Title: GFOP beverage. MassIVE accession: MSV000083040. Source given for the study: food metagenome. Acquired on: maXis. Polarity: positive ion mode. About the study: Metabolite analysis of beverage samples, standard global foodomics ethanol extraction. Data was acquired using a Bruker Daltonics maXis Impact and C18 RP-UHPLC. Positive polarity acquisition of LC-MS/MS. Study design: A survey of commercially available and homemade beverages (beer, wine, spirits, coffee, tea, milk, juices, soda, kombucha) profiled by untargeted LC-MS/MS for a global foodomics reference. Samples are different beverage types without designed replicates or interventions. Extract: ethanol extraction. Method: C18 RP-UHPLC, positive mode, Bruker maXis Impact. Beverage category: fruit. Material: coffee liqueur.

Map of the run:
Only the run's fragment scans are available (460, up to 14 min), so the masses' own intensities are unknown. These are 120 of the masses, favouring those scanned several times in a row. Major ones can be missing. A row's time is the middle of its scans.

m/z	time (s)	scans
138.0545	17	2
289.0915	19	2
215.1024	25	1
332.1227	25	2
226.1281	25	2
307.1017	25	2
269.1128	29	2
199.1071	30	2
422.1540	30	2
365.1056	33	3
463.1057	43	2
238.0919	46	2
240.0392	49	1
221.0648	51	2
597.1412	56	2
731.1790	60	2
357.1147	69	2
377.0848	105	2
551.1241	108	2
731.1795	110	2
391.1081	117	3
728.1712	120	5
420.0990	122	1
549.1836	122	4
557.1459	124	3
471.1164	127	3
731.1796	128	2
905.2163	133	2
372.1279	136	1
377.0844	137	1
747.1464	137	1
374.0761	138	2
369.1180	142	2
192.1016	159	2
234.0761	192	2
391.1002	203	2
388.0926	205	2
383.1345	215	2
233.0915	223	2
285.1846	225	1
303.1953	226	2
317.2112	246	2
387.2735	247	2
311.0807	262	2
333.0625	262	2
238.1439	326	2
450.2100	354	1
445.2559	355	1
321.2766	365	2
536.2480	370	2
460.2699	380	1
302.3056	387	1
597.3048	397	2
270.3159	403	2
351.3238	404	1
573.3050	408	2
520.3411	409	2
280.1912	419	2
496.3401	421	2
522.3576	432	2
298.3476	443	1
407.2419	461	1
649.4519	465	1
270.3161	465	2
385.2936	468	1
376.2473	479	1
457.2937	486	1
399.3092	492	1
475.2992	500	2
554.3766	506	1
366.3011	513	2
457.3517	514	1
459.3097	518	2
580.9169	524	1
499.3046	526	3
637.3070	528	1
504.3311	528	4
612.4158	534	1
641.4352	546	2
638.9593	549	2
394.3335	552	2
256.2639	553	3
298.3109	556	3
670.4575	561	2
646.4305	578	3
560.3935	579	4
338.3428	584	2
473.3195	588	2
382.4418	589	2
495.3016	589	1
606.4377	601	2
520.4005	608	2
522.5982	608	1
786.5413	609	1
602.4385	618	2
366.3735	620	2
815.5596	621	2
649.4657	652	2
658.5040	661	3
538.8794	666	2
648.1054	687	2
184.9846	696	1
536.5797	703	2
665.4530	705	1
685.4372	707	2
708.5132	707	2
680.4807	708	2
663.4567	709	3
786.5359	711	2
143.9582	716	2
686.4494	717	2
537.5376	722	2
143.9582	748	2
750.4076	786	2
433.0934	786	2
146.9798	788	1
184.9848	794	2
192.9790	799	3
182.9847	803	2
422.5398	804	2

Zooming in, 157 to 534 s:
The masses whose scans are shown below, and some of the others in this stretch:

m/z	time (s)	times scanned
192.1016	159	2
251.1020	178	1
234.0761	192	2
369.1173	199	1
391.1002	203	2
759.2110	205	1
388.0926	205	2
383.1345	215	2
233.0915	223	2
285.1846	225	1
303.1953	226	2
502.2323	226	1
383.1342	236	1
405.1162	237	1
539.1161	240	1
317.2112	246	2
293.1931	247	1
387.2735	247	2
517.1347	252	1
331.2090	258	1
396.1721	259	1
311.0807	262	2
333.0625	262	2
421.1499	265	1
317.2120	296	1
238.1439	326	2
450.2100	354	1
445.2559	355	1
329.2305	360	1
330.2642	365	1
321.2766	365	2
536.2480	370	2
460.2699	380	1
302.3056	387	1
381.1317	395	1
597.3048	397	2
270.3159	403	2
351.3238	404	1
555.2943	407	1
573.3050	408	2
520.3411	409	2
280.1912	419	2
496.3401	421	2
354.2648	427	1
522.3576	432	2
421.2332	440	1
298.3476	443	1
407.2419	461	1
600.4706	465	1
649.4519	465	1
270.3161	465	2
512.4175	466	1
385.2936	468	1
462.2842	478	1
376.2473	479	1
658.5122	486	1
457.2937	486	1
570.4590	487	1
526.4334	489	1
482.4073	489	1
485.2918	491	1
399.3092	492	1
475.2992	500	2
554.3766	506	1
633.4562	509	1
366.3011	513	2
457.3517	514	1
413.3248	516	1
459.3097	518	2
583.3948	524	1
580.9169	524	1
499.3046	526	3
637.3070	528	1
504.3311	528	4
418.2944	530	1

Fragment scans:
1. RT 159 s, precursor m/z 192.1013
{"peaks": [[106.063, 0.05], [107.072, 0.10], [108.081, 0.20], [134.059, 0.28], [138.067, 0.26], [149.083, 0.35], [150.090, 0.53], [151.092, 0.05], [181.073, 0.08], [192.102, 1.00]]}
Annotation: Composition C11H14NO2+; not identified further. Class: Pyridines and derivatives.
Annotated peaks:
  192.102 = C11H14NO2+ (precursor)
  150.090 = C9H12NO+ loss of C2H2O
  134.059 = C8H8NO+ loss of C3H6O
  108.081 = C7H10N+ loss of C4H4O2

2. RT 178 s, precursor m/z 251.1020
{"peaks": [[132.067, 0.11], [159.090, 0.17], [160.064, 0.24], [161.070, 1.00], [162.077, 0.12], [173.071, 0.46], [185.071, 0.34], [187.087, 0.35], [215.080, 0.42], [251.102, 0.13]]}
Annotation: C12H15N2O4+; most likely C12H14N2O4 as [M+H]+. No structure assigned.
Chance of each structure for C12H14N2O4 [M+H]+:
  2-(furan-2-yl)-5-(2S,3S,4-trihydroxybutyl)pyrazine, OCC(O)C(O)Cc1cnc(-c2ccco2)cn1 0.19
  OCC(O)C(O)C(O)c1cnc2ccccc2n1 0.12
  2-(furan-2-yl)-6-(2S,3S,4-trihydroxybutyl)pyrazine, OCC(O)C(O)Cc1cncc(-c2ccco2)n1 0.09
  something else 0.60
Annotated peaks:
  251.102 = C12H15N2O4+ (precursor)
  215.080 = C12H11N2O2+ loss of 2 H2O
  187.087 = C11H11N2O+ loss of CH2O2 + H2O
  185.071 = C11H9N2O+
  173.071 = C10H9N2O+ loss of C2H6O3
  162.077 = C6H12NO4+ loss of C6H3N
  161.070 = C9H9N2O+ loss of C3H6O3
  159.090 = C10H11N2+ loss of C2H4O4

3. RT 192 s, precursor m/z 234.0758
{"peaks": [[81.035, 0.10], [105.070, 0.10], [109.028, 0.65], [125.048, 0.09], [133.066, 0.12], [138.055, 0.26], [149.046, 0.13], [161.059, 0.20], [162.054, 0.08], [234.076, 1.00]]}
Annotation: Composition C12H12NO4+; not identified further.
Annotated peaks:
  234.076 = C12H12NO4+ (precursor)
  162.054 = C9H8NO2+ loss of C3H4O2
  161.059 = C10H9O2+ loss of C2H3NO2
  138.055 = C7H8NO2+ loss of C5H4O2
  133.066 = C9H9O+ loss of C3H3NO3
  109.028 = C6H5O2+ loss of C6H7NO2
  105.070 = C8H9+ loss of C4H3NO4
  81.035 = C5H5O+ loss of C7H7NO3

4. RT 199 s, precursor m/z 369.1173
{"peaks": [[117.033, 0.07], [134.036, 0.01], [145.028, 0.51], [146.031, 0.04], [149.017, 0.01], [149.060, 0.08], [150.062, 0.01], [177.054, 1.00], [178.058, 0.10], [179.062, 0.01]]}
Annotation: 4-Feruloylquinic acid, C17H20O9, [M+H]+, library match (level 2). SMILES COc1cc(C=CC(=O)OC2C(O)CC(O)(C(=O)O)CC2O)ccc1O The isomer 3-O-Feruloylquinic acid (COc1cc(C=CC(=O)OC2CC(O)(C(=O)O)CC(O)C2O)ccc1O) fits about as well. Belongs to Organic oxygen compounds / Organooxygen compounds.
Annotated peaks:
  177.054 = C10H9O3+ loss of C7H12O6
  149.060 = C9H9O2+
  145.028 = C9H5O2+
  117.033 = C8H5O+

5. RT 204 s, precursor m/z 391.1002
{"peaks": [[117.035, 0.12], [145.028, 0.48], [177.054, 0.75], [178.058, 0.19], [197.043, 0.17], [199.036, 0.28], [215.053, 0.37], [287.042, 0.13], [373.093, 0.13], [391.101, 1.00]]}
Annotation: Elutes with scan 4, and the two masses fit one molecule, C17H20O9, as [M+H]+ there and [M+Na]+ here. That would make the ion C17H20NaO9+.
Annotated peaks:
  391.101 = C17H20NaO9+ (precursor)
  199.036 = C10H8NaO3+ loss of C7H12O6
  145.028 = C9H5O2+

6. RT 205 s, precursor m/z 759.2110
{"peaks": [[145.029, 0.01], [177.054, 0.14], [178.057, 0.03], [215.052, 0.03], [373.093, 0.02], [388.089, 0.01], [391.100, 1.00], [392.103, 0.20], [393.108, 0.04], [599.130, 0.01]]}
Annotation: Composition C34H40NaO18+; not identified further.
Annotated peaks:
  177.054 = C10H9O3+

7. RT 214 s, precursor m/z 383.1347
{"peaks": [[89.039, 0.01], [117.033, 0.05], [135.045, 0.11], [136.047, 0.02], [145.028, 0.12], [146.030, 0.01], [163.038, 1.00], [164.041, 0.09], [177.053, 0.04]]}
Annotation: C18H23O9+; most likely C18H22O9 as [M+H]+. No structure assigned.
Chance of each structure for C18H22O9 [M+H]+:
  Ethyl chlorogenate, CCOC(=O)C1(O)CC(O)C(O)C(OC(=O)C=Cc2ccc(O)c(O)c2)C1 0.44
  Ethyl 4-O-caffeoylquinate, CCOC(=O)C1(O)CC(O)C(OC(=O)C=Cc2ccc(O)c(O)c2)C(O)C1 0.06
  COC(=O)C1(O)CC(O)C(OC(=O)C=Cc2ccc(O)c(OC)c2)C(O)C1 0.03
  something else 0.47
Annotated peaks:
  177.053 = C10H9O3+
  163.038 = C9H7O3+
  145.028 = C9H5O2+
  135.045 = C8H7O2+
  117.033 = C8H5O+

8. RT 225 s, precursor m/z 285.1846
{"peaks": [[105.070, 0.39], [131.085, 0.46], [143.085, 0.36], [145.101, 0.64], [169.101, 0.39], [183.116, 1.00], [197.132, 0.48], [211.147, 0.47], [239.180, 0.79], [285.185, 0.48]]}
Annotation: Composition C19H25O2+; not identified further.
Annotated peaks:
  285.185 = C19H25O2+ (precursor)
  239.180 = C18H23+ loss of CH2O2
  211.147 = C16H19+ loss of C3H6O2
  197.132 = C15H17+ loss of C4H8O2
  183.116 = C14H15+ loss of C5H10O2
  169.101 = C13H13+ loss of C6H12O2
  145.101 = C11H13+ loss of C8H12O2
  143.085 = C11H11+ loss of C8H14O2
  131.085 = C10H11+ loss of C9H14O2
  105.070 = C8H9+ loss of C11H16O2

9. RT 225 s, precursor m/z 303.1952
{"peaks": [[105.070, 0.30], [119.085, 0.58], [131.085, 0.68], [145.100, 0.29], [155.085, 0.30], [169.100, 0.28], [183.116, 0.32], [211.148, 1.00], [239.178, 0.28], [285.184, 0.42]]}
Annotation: Composition C19H27O3+; not identified further.
Annotated peaks:
  285.184 = C19H25O2+ loss of H2O
  239.178 = C18H23+ loss of CH2O2 + H2O
  211.148 = C16H19+ loss of C3H8O3
  183.116 = C14H15+ loss of C5H12O3
  169.100 = C13H13+ loss of C6H14O3
  155.085 = C12H11+ loss of C7H16O3
  145.100 = C11H13+ loss of C8H14O3
  131.085 = C10H11+ loss of C9H16O3
  119.085 = C9H11+ loss of C10H16O3
  105.070 = C8H9+ loss of C11H18O3

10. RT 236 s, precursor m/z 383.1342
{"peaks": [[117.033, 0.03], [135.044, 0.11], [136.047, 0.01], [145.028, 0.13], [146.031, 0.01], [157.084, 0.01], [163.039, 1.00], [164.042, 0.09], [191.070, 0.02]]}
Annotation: C18H23O9+; most likely C18H22O9 as [M+H]+. No structure assigned.
Chance of each structure for C18H22O9 [M+H]+:
  Ethyl chlorogenate, CCOC(=O)C1(O)CC(O)C(O)C(OC(=O)C=Cc2ccc(O)c(O)c2)C1 0.44
  Ethyl 4-O-caffeoylquinate, CCOC(=O)C1(O)CC(O)C(OC(=O)C=Cc2ccc(O)c(O)c2)C(O)C1 0.06
  COC(=O)C1(O)CC(O)C(OC(=O)C=Cc2ccc(O)c(OC)c2)C(O)C1 0.03
  something else 0.47
Annotated peaks:
  163.039 = C9H7O3+
  145.028 = C9H5O2+
  135.044 = C8H7O2+

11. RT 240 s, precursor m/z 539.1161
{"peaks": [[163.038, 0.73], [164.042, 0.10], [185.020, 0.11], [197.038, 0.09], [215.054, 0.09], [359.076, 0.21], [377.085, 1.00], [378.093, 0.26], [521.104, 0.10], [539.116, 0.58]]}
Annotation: [M+Na]+ of C25H24O12: Isochlorogenic acid A, O=C(C=Cc1ccc(O)c(O)c1)OC1CC(O)(C(=O)O)CC(OC(=O)C=Cc2ccc(O)c(O)c2)C1O, or an isomer much like it.
Chance of each structure for C25H24O12 [M+Na]+:
  Isochlorogenic acid A, O=C(C=Cc1ccc(O)c(O)c1)OC1CC(O)(C(=O)O)CC(OC(=O)C=Cc2ccc(O)c(O)c2)C1O 0.28
  O=C(C=Cc1ccc(O)c(O)c1)OC1CC(OC(=O)C=Cc2ccc(O)c(O)c2)C(O)C(O)(C(=O)O)C1 0.12
  1,4-Dicaffeoylquinic acid, O=C(C=Cc1ccc(O)c(O)c1)OC1C(O)CC(OC(=O)C=Cc2ccc(O)c(O)c2)(C(=O)O)CC1O 0.09
  O=C(C=Cc1ccc(O)c(O)c1)OC1CCC(OC(=O)C=Cc2ccc(O)c(O)c2)(C(=O)O)C(O)C1O 0.06
  O=C(C=Cc1ccc(O)c(O)c1)OC1CC(O)(C(=O)O)CC(O)C1OC(=O)C=Cc1cccc(O)c1O 0.05
  something else 0.40
Annotated peaks:
  539.116 = C25H24NaO12+ (precursor)
  521.104 = C25H22NaO11+ loss of H2O
  185.020 = C9H6NaO3+

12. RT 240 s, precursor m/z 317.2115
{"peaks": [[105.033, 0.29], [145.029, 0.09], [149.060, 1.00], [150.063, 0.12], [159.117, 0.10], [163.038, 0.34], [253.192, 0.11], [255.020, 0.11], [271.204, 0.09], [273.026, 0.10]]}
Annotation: Composition C20H29O3+; not identified further.
Annotated peaks:
  271.204 = C19H27O+ loss of CH2O2
  253.192 = C19H25+ loss of CH2O2 + H2O
  163.038 = C9H7O3+ loss of C11H22
  159.117 = C12H15+ loss of C8H14O3
  149.060 = C9H9O2+ loss of C11H20O
  145.029 = C9H5O2+ loss of C11H24O
  105.033 = C7H5O+

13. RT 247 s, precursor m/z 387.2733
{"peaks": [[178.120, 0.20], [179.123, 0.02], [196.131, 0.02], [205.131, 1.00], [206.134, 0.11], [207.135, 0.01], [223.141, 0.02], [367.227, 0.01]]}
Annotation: Composition C20H36N4NaO2+; not identified further.
Annotated peaks:
  205.131 = C10H18N2NaO+ loss of C10H18N2O

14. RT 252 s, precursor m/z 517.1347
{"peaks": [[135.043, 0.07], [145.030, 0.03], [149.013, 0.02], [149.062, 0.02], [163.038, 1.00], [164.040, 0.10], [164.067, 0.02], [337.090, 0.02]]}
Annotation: [M+H]+ of C25H24O12: Isochlorogenic acid A, O=C(C=Cc1ccc(O)c(O)c1)OC1CC(O)(C(=O)O)CC(OC(=O)C=Cc2ccc(O)c(O)c2)C1O, or an isomer much like it. Class: Organooxygen compounds.
Chance of each structure for C25H24O12 [M+H]+:
  Isochlorogenic acid A, O=C(C=Cc1ccc(O)c(O)c1)OC1CC(O)(C(=O)O)CC(OC(=O)C=Cc2ccc(O)c(O)c2)C1O 0.41
  3,4-di-O-caffeoylquinic acid, O=C(C=Cc1ccc(O)c(O)c1)OC1CC(O)(C(=O)O)CC(O)C1OC(=O)C=Cc1ccc(O)c(O)c1 0.17
  Cynarin, O=C(C=Cc1ccc(O)c(O)c1)OC1CC(OC(=O)C=Cc2ccc(O)c(O)c2)(C(=O)O)CC(O)C1O 0.13
  1,4-Dicaffeoylquinic acid, O=C(C=Cc1ccc(O)c(O)c1)OC1C(O)CC(OC(=O)C=Cc2ccc(O)c(O)c2)(C(=O)O)CC1O 0.06
  something else 0.23
Annotated peaks:
  163.038 = C9H7O3+
  135.043 = C8H7O2+

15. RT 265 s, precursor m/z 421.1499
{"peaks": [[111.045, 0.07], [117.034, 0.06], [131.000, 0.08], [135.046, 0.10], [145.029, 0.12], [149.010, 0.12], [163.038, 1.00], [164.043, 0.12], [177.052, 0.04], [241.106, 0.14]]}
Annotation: Composition C21H25O9+; not identified further.
Annotated peaks:
  241.106 = C12H17O5+ loss of C9H8O4
  163.038 = C9H7O3+
  145.029 = C9H5O2+
  117.034 = C8H5O+
  111.045 = C6H7O2+

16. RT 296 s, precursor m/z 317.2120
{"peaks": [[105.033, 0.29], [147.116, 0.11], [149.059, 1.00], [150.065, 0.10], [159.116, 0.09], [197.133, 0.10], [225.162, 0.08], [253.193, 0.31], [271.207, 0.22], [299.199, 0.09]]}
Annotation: Composition C20H29O3+; not identified further.
Annotated peaks:
  299.199 = C20H27O2+ loss of H2O
  271.207 = C19H27O+ loss of CH2O2
  253.193 = C19H25+ loss of CH2O2 + H2O
  225.162 = C17H21+ loss of C3H8O3
  197.133 = C15H17+ loss of C5H12O3
  159.116 = C12H15+ loss of C8H14O3
  149.059 = C9H9O2+ loss of C11H20O
  147.116 = C11H15+ loss of C9H14O3
  105.033 = C7H5O+

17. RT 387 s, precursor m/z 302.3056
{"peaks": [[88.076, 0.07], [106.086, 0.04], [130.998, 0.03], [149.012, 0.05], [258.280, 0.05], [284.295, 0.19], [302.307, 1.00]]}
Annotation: Composition C18H40NO2+; not identified further.
Annotated peaks:
  302.307 = C18H40NO2+ (precursor)
  284.295 = C18H38NO+ loss of H2O
  258.280 = C16H36NO+ loss of C2H4O

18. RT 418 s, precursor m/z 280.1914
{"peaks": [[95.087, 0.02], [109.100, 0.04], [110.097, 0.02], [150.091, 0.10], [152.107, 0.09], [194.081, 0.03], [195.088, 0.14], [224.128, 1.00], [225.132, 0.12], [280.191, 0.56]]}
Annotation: C16H26NO3+; most likely C16H25NO3 as [M+H]+. No structure assigned.
Annotated peaks:
  280.191 = C16H26NO3+ (precursor)
  224.128 = C12H18NO3+ loss of C4H8
  152.107 = C9H14NO+ loss of C7H12O2
  150.091 = C9H12NO+ loss of C7H14O2

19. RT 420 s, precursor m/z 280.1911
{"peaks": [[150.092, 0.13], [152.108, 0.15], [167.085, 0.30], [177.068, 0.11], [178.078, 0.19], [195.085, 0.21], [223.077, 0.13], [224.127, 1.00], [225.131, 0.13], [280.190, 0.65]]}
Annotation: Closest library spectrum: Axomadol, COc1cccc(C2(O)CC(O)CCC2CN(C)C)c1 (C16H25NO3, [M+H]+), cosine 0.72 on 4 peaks; too weak to name it. Tentative formulas, best first: C16H26NO3+ 0.63. The first would be C16H25NO3 as [M+H]+. Assuming C16H26NO3+: peaks explained: 224.127 C12H18NO3+, 167.085 C13H11+, 152.108 C9H14NO+, 150.092 C9H12NO+. Precursor loses C4H8 to 224.127.

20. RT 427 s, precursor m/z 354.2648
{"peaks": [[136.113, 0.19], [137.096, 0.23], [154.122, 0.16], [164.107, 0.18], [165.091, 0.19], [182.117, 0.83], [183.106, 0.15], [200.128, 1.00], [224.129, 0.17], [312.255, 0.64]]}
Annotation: Composition C20H36NO4+; not identified further.
Annotated peaks:
  312.255 = C18H34NO3+ loss of C2H2O
  224.129 = C12H18NO3+ loss of C8H18O
  200.128 = C10H18NO3+ loss of C10H18O
  182.117 = C10H16NO2+ loss of C10H20O2
  165.091 = C10H13O2+ loss of C10H23NO2
  164.107 = C10H14NO+ loss of C10H22O3
  154.122 = C9H16NO+
  137.096 = C9H13O+
  136.113 = C9H14N+

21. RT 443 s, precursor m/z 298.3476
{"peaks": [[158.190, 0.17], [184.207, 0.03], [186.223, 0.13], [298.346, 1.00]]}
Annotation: Composition C20H44N+; not identified further. Class: Organonitrogen compounds.
Annotated peaks:
  298.346 = C20H44N+ (precursor)
  186.223 = C12H28N+ loss of C8H16
  184.207 = C12H26N+ loss of C8H18
  158.190 = C10H24N+ loss of C10H20

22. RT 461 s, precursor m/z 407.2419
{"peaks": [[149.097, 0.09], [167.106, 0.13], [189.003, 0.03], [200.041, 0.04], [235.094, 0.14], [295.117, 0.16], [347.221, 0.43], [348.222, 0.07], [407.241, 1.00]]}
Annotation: C21H36NaO6+; most likely C21H36O6 as [M+Na]+. No structure assigned.
Annotated peaks:
  407.241 = C21H36NaO6+ (precursor)
  295.117 = C13H20NaO6+ loss of C8H16
  235.094 = C11H16NaO4+ loss of C10H20O2
  149.097 = C10H13O+

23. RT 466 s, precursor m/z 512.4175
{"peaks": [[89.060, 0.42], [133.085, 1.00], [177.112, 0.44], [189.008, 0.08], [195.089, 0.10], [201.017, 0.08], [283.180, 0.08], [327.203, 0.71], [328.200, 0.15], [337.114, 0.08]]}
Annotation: C26H58NO8+; most likely C26H54O8 as [M+NH4]+. No structure assigned. Class: Organooxygen compounds.
Chance of each structure for C26H54O8 [M+NH4]+:
  Dodecylheptaglycol, CCCCCCCCCCCCOCCOCCOCCOCCOCCOCCOCCO 0.38
  CCCCCCCCCCC(C)OCCOCCOCCOCCOCCOCCOCCO (in silico) 0.04
  CCCCCCCC(CCCC)OCCOCCOCCOCCOCCOCCOCCO 0.04
  something else 0.54
Annotated peaks:
  327.203 = C14H31O8+ loss of C12H27N
  177.112 = C8H17O4+
  133.085 = C6H13O3+
  89.060 = C4H9O2+

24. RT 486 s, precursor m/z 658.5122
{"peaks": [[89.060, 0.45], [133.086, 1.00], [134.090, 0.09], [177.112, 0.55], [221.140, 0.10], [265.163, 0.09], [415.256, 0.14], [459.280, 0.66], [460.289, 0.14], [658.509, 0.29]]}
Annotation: C33H72NO11+; most likely C33H68O11 as [M+NH4]+. No structure assigned. Class: Organooxygen compounds.
Chance of each structure for C33H68O11 [M+NH4]+:
  CCCCCCCCCCCC(C)OCCOCCOCCOCCOCCOCCOCCOCCOCCOCCO 0.13
  C13-Alcohol-10-ethoxylate, CCCCCCCCCCCCCOCCOCCOCCOCCOCCOCCOCCOCCOCCOCCO 0.11
  something else 0.76
Annotated peaks:
  658.509 = C33H72NO11+ (precursor)
  459.280 = C20H43O11+ loss of C13H29N
  415.256 = C18H39O10+
  265.163 = C12H25O6+
  221.140 = C10H21O5+
  177.112 = C8H17O4+
  133.086 = C6H13O3+
  89.060 = C4H9O2+

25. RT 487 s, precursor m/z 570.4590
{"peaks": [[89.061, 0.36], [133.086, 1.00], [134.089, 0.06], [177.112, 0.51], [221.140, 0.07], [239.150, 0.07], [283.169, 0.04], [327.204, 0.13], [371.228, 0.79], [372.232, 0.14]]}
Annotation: C29H64NO9+; most likely C29H60O9 as [M+NH4]+. No structure assigned. Class: Organooxygen compounds.
Chance of each structure for C29H60O9 [M+NH4]+:
  CCCCCCCCCCCC(C)OCCOCCOCCOCCOCCOCCOCCOCCO 0.26
  CCCCCCCCCCCCCOCCOCCOCCOCCOCCOCCOCCOCCO 0.14
  CCCCCCCCCCC(CC)OCCOCCOCCOCCOCCOCCOCCOCCO (in silico) 0.04
  CCCCCCC(CCCCCC)OCCOCCOCCOCCOCCOCCOCCOCCO (in silico) 0.03
  something else 0.53
Annotated peaks:
  371.228 = C16H35O9+ loss of C13H29N
  239.150 = C10H23O6+
  177.112 = C8H17O4+
  133.086 = C6H13O3+
  89.061 = C4H9O2+

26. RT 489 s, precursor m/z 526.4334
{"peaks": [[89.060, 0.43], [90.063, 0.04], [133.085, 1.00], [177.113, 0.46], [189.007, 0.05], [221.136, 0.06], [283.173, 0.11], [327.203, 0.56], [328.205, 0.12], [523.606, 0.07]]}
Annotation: C27H60NO8+; most likely C27H56O8 as [M+NH4]+. No structure assigned. Class: Organooxygen compounds.
Chance of each structure for C27H56O8 [M+NH4]+:
  CCCCCCCCCCCCCOCCOCCOCCOCCOCCOCCOCCO 0.19
  CCCCCCCCCCCC(C)OCCOCCOCCOCCOCCOCCOCCO (in silico) 0.10
  something else 0.71
Annotated peaks:
  327.203 = C14H31O8+ loss of C13H29N
  283.173 = C12H27O7+

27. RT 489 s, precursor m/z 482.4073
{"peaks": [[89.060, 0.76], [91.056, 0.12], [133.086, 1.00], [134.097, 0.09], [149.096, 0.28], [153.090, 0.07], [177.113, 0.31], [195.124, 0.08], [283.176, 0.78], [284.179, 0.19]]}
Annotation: C25H56NO7+; most likely C25H52O7 as [M+NH4]+. No structure assigned. Class: Organooxygen compounds.
Chance of each structure for C25H52O7 [M+NH4]+:
  CCCCCCCCCCCCCOCCOCCOCCOCCOCCOCCO 0.50
  something else 0.50
Annotated peaks:
  283.176 = C12H27O7+ loss of C13H29N
  195.124 = C8H19O5+
  153.090 = C9H13O2+
  149.096 = C10H13O+
  91.056 = C7H7+

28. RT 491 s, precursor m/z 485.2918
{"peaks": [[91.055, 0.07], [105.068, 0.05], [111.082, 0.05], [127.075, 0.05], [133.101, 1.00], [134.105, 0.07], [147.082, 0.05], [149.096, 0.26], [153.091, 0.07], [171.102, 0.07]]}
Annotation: Level 3: C29H40O6 | [M+H]+ | c1(C2OC(C(O)CO)C3OC(c4ccc(CCC)cc4)OC(CCC)C3O2)ccc(CCC)cc1 or isomer. Class: Benzenoids > Benzene and substituted derivatives.
Annotated peaks:
  153.091 = C9H13O2+
  149.096 = C10H13O+
  133.101 = C10H13+
  91.055 = C7H7+

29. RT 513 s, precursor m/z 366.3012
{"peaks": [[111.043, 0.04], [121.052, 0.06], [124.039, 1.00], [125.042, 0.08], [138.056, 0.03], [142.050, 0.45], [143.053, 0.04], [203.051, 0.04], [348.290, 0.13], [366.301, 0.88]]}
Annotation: C22H40NO3+; most likely C22H39NO3 as [M+H]+. No structure assigned.
Annotated peaks:
  366.301 = C22H40NO3+ (precursor)
  348.290 = C22H38NO2+ loss of H2O
  142.050 = C6H8NO3+
  124.039 = C6H6NO2+

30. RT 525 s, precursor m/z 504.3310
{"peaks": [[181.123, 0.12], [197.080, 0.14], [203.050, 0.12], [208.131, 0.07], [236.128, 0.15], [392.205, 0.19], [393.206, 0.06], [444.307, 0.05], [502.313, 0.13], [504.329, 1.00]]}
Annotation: Best ion formula, uncertain: C27H47NNaO6+.
Annotated peaks:
  504.329 = C27H47NNaO6+ (precursor)
  444.307 = C25H43NNaO4+ loss of C2H4O2
  392.205 = C19H31NNaO6+ loss of C8H16
  236.128 = C13H18NO3+
  181.123 = C11H17O2+

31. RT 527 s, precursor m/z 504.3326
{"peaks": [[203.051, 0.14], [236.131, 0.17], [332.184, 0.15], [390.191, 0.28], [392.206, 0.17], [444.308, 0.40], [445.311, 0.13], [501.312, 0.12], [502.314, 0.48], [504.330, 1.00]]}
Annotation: Best ion formula, uncertain: C27H47NNaO6+. This scan alone may not settle the call.
Annotated peaks:
  504.330 = C27H47NNaO6+ (precursor)
  444.308 = C25H43NNaO4+ loss of C2H4O2
  392.206 = C19H31NNaO6+ loss of C8H16
  390.191 = C19H29NNaO6+ loss of C8H18
  332.184 = C17H27NNaO4+ loss of C10H20O2
  203.051 = C6H12NaO6+

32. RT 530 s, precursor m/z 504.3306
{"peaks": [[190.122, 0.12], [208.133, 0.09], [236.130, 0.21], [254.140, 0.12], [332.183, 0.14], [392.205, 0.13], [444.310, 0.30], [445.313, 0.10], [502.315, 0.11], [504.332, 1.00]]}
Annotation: Best ion formula, uncertain: C27H47NNaO6+.
Annotated peaks:
  504.332 = C27H47NNaO6+ (precursor)
  392.205 = C19H31NNaO6+ loss of C8H16
  332.183 = C17H27NNaO4+ loss of C10H20O2
  254.140 = C13H20NO4+
  236.130 = C13H18NO3+
  208.133 = C12H18NO2+

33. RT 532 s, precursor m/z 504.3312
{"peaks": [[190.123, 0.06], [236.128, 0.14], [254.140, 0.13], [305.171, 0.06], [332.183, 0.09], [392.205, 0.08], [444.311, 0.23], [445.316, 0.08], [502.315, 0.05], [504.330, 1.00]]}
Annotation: Best ion formula, uncertain: C27H47NNaO6+.
Annotated peaks:
  504.330 = C27H47NNaO6+ (precursor)
  392.205 = C19H31NNaO6+ loss of C8H16
  332.183 = C17H27NNaO4+ loss of C10H20O2
  254.140 = C13H20NO4+
  236.128 = C13H18NO3+
  190.123 = C12H16NO+

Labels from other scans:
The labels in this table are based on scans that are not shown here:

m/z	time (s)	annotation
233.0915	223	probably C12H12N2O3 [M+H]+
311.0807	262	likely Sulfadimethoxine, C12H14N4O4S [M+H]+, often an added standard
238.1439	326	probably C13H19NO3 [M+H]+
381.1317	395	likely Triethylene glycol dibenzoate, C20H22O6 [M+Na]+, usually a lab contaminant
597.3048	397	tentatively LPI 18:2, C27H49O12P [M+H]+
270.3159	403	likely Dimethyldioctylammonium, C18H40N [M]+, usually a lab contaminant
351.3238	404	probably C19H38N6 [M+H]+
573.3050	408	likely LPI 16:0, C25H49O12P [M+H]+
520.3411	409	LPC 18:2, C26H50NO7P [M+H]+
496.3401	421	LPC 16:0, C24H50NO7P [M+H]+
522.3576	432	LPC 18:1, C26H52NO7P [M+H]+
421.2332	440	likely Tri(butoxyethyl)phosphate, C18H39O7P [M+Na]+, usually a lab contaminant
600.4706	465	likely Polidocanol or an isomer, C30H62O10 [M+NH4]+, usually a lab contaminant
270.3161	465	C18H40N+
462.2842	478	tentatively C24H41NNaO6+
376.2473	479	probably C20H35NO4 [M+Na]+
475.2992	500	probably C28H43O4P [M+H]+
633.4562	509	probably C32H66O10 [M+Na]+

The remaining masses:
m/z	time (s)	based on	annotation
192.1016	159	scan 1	C11H14NO2+
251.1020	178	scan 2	probably C12H14N2O4 [M+H]+
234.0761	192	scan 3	C12H12NO4+
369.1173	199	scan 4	putatively 4-Feruloylquinic acid or an isomer, C17H20O9 [M+H]+
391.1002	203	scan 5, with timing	probably [M+Na]+ of the molecule that gives 369.1173 (putatively 4-Feruloylquinic acid or an isomer)
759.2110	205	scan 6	C34H40NaO18+
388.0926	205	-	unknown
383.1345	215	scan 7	probably C18H22O9 [M+H]+
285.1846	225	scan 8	C19H25O2+
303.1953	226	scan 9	C19H27O3+
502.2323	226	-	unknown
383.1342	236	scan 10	probably C18H22O9 [M+H]+
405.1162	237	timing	probably [M+Na]+ of the molecule that gives 383.1342 (C18H22O9)
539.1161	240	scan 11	Isochlorogenic acid A or an isomer, C25H24O12 [M+Na]+
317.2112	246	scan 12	C20H29O3+
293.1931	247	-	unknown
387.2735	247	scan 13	C20H36N4NaO2+
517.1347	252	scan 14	Isochlorogenic acid A or an isomer, C25H24O12 [M+H]+
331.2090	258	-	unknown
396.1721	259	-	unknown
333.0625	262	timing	probably [M+Na]+ of the molecule that gives 311.0807 (likely Sulfadimethoxine), often an added standard
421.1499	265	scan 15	C21H25O9+
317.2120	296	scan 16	C20H29O3+
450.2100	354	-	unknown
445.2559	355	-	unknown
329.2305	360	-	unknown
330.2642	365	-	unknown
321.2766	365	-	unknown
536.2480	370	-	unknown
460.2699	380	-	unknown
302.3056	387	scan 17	C18H40NO2+
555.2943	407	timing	probably [M+H-H2O]+ of the molecule that gives 573.3050 (likely LPI 16:0)
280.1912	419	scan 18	probably C16H25NO3 [M+H]+
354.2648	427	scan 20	C20H36NO4+
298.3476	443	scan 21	C20H44N+
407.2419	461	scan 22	probably C21H36O6 [M+Na]+
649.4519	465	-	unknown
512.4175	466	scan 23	probably C26H54O8 [M+NH4]+
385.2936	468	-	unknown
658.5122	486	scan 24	probably C33H68O11 [M+NH4]+
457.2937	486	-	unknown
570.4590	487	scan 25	probably C29H60O9 [M+NH4]+
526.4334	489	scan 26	probably C27H56O8 [M+NH4]+
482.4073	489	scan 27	probably C25H52O7 [M+NH4]+
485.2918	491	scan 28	tentatively CCCc1ccc(C2OC(C(O)CO)C3OC(c4ccc(CCC)cc4)OC(CCC)C3O2)cc1 or an isomer, C29H40O6 [M+H]+
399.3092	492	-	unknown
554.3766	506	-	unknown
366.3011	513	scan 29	probably C22H39NO3 [M+H]+
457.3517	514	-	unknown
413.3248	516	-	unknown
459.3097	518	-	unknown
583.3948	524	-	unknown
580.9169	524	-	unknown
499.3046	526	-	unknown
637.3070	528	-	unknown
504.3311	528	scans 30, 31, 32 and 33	tentatively C27H47NNaO6+
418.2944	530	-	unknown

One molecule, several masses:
- At 199 s, 2 masses probably come from one molecule, putatively 4-Feruloylquinic acid or an isomer (C17H20O9): 369.1173 [M+H]+ and 391.1002 [M+Na]+.
- At 236 s, 2 masses probably come from one molecule, C18H22O9: 383.1342 [M+H]+ and 405.1162 [M+Na]+.
- At 262 s, 2 masses probably come from one molecule, likely Sulfadimethoxine (C12H14N4O4S), often an added standard: 311.0807 [M+H]+ and 333.0625 [M+Na]+.
- At 408 s, 2 masses probably come from one molecule, likely LPI 16:0 (C25H49O12P): 573.3050 [M+H]+ and 555.2943 [M+H-H2O]+.